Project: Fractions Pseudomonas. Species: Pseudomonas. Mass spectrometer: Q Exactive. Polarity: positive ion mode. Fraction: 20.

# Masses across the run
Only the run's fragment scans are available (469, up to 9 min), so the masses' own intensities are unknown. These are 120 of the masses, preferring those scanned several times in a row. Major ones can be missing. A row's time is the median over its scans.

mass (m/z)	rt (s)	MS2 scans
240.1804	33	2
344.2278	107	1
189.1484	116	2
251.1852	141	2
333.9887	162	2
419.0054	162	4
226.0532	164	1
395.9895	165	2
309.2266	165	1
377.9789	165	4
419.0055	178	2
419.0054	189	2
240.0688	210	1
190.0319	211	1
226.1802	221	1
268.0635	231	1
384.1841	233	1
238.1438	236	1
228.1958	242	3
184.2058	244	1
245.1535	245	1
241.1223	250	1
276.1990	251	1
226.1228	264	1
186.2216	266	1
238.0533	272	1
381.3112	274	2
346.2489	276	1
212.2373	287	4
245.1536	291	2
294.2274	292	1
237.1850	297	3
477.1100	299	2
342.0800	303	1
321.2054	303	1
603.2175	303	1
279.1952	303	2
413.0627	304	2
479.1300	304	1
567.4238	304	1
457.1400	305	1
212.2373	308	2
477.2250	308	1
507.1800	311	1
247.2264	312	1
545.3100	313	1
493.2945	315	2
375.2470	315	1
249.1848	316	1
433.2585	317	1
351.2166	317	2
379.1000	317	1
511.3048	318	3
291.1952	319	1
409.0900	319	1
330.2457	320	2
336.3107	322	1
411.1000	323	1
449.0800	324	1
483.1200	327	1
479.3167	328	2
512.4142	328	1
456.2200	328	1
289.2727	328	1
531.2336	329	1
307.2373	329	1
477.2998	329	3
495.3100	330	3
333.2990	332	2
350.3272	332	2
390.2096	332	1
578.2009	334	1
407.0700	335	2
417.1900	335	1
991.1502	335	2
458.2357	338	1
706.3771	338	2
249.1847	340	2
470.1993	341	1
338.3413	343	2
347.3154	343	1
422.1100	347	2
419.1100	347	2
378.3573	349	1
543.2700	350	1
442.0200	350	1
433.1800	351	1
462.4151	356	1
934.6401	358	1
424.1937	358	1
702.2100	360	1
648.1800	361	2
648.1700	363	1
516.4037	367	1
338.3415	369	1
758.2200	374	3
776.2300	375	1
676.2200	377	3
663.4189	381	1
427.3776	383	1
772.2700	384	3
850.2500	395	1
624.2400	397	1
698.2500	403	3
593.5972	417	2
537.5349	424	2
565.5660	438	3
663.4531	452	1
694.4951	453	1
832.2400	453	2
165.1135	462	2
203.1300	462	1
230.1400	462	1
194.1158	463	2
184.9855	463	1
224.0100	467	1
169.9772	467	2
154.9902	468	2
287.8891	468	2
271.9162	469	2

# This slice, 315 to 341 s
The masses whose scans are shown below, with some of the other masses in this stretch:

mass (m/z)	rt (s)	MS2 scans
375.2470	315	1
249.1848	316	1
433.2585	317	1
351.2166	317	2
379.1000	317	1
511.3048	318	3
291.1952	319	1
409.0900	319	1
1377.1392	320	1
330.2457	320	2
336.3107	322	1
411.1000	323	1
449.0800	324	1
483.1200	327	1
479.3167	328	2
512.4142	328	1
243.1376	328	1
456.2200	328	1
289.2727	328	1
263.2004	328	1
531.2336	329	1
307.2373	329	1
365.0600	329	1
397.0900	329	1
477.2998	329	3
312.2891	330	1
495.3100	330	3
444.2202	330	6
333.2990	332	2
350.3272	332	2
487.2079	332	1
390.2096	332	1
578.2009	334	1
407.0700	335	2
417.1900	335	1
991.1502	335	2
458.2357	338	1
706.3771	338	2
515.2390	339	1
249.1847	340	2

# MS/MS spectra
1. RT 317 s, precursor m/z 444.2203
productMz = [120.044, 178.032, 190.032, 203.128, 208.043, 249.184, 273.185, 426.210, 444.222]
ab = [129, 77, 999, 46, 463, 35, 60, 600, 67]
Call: Assigned ions: 426.210 C25H32NO3S+, 273.185 C18H25O2+, 208.043 C10H10NO2S+, 190.032 C10H8NOS+, 178.032 C9H8NOS+, 120.044 C7H6NO+. Likely formula C25H33NO4S ([M+H]+, ion C25H34NO4S+). Confidence 0.97.

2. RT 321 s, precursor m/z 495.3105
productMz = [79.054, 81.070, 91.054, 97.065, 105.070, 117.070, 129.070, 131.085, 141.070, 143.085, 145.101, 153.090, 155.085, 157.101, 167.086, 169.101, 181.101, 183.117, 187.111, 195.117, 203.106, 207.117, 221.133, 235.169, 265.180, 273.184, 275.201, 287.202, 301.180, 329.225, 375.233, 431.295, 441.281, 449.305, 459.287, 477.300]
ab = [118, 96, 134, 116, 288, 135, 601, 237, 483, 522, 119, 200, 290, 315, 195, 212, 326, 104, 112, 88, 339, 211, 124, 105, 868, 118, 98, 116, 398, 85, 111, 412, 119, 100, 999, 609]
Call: Ion formula probably C31H43O5+. Confidence 0.89.

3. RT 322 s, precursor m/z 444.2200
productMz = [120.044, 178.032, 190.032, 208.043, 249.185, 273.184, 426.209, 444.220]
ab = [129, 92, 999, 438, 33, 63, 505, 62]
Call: Likely formula C25H33NO4S ([M+H]+, ion C25H34NO4S+). Confidence 0.97.

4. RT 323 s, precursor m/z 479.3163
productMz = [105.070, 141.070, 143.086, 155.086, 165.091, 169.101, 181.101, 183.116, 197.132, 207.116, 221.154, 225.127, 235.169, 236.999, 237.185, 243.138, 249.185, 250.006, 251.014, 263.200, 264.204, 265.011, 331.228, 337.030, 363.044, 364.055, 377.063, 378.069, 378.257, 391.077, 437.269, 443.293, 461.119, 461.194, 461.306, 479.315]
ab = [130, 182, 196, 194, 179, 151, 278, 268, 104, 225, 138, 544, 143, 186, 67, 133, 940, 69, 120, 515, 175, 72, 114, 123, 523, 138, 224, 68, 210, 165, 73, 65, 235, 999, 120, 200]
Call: Ion formula probably C31H43O4+. A better scan would help confirm this. Confidence 0.76.

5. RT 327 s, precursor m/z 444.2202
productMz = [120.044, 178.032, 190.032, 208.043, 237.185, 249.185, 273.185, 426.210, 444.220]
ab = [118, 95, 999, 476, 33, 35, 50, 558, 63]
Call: Likely formula C25H33NO4S ([M+H]+, ion C25H34NO4S+). Confidence 0.97.

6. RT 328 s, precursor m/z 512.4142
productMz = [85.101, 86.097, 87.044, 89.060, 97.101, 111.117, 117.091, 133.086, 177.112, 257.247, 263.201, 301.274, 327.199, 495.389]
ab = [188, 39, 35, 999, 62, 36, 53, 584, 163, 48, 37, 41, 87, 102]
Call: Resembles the [M+NH4]+ spectrum of Polidocanol (CCCCCCCCCCCCOCCOCCOCCOCCOCCOCCOCCOCCOCCO, m/z 600.4681); the precursor differs by -C4H8O2. Ion C26H58NO8+, neutral C26H54O8. Treat the relationship as a lead only.

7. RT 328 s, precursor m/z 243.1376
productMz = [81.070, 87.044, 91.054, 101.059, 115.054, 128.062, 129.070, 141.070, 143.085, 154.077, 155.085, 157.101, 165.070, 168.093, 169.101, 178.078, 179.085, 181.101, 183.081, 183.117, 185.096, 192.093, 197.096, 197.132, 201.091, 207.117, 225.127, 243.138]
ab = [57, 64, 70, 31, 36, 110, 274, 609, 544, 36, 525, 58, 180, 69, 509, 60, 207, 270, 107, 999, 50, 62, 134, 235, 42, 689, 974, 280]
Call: The ion is C16H19O2+. Confidence 1.00.
Structure candidates, most likely first:
- 0.38 6-[2-[(E)-3-hydroxybut-1-enyl]phenyl]hex-5-enoic acid, CC(O)C=Cc1ccccc1C=CCCCC(=O)O as [M+H-H2O]+
- 0.04 O=C1CCC2(O1)C1CCC2Cc2ccccc2C1 as [M+H]+
- 0.03 O=C(O)CCC1(O)C2CCC1Cc1ccccc1C2 as [M+H-H2O]+
- 0.55 none of these

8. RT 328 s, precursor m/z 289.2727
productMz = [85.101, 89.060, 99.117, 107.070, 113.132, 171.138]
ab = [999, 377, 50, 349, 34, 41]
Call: Assigned product ions: 107.070 C4H11O3+, 99.117 C7H15+, 85.101 C6H13+. Likely formula C17H36O3 ([M+H]+, ion C17H37O3+). Confidence 0.97.

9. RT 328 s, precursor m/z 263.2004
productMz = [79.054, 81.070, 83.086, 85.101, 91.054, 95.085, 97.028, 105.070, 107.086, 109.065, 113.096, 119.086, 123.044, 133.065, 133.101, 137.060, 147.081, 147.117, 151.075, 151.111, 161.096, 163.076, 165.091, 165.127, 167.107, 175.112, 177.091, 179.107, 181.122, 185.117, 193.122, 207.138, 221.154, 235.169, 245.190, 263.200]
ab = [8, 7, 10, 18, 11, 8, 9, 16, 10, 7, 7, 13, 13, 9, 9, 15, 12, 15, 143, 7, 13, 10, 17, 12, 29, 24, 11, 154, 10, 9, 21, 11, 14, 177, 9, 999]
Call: The ion is C17H27O2+. Confidence 0.99.

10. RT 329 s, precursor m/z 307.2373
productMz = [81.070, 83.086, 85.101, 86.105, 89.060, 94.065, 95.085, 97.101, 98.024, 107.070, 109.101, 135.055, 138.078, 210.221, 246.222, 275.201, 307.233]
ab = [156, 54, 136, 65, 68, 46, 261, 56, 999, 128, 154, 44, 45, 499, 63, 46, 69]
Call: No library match. Candidate ion formulas, none certain: C18H31N2O2+, score 0.41. Low-mass fragments fit 109.101 C8H13+, 98.024 C4H4NO2+, 95.085 C7H11+, 85.101 C6H13+, 81.070 C6H9+.

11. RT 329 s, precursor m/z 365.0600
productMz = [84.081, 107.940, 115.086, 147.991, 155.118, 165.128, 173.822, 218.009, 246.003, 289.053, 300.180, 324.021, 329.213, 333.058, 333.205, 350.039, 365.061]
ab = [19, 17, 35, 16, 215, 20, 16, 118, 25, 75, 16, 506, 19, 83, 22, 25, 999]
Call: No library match. Candidate ion formulas, none certain: C14H18N2NaO4S2+, score 0.11. Low-mass fragments fit 115.086 C5H11N2O+.

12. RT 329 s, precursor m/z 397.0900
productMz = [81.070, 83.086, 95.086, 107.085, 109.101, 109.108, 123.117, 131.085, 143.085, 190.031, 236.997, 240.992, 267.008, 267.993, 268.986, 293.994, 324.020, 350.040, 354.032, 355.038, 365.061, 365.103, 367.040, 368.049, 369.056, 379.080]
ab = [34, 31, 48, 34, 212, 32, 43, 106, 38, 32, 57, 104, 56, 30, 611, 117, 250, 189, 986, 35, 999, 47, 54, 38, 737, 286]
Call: Ion formula probably C19H18NaO8+. Confidence 0.56.

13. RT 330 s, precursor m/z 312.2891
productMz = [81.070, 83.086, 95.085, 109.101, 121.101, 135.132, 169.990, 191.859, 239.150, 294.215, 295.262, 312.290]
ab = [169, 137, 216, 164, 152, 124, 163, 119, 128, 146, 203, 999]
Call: Fragments: 295.262 C19H35O2+, 109.101 C8H13+, 95.085 C7H11+, 81.070 C6H9+. The ion is C19H38NO2+. Confidence 0.98.

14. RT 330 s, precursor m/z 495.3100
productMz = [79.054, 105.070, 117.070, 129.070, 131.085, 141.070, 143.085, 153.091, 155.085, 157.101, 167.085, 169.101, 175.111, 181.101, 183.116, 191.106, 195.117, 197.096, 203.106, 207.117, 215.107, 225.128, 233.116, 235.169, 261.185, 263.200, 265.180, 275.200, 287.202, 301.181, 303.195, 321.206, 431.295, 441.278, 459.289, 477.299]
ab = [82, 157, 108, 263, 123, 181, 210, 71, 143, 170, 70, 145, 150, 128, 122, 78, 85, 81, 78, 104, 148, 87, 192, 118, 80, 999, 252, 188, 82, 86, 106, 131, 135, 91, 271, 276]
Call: Peaks explained: 477.299 C31H41O4+, 459.289 C31H39O3+, 263.200 C17H27O2+, 129.070 C10H9+. Ion formula probably C31H43O5+. Confidence 0.70.

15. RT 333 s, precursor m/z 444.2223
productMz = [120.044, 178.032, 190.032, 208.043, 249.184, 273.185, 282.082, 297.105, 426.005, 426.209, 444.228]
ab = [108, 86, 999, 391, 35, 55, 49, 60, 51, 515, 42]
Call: Likely formula C25H33NO4S ([M+H]+, ion C25H34NO4S+). Confidence 0.97.

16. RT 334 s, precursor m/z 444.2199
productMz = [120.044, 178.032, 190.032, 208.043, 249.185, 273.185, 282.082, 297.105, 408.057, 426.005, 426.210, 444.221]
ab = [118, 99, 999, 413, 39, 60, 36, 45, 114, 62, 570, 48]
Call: Likely formula C25H33NO4S ([M+H]+, ion C25H34NO4S+). Confidence 0.97.

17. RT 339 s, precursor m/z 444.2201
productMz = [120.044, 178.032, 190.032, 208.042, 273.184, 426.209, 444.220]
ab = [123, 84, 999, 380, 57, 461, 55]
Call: Likely formula C25H33NO4S ([M+H]+, ion C25H34NO4S+). Confidence 0.97.

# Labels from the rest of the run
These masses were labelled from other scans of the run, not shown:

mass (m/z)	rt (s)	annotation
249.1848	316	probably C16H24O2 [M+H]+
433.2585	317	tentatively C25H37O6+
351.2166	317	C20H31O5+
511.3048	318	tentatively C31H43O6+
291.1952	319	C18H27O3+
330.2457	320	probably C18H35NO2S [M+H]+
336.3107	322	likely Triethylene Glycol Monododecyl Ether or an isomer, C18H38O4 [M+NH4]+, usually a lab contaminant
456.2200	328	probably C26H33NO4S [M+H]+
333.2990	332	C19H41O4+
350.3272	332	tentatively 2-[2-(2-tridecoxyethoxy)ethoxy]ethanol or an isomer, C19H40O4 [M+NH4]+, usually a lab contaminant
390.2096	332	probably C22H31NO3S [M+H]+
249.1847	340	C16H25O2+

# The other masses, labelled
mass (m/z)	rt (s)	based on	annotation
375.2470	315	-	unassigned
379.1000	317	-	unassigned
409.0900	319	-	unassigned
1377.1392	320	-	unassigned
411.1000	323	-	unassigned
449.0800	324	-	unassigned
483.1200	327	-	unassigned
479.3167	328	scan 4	tentatively C31H43O4+
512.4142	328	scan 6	probably C26H54O8 [M+NH4]+
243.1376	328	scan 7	C16H19O2+
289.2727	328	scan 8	probably C17H36O3 [M+H]+
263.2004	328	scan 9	C17H27O2+
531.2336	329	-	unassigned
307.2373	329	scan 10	unassigned
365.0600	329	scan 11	unassigned
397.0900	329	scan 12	tentatively C19H18NaO8+
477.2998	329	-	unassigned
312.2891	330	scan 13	C19H38NO2+
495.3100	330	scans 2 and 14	tentatively C31H43O5+
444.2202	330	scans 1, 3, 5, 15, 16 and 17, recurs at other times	probably C25H33NO4S [M+H]+ (perhaps background, or a peak's tail)
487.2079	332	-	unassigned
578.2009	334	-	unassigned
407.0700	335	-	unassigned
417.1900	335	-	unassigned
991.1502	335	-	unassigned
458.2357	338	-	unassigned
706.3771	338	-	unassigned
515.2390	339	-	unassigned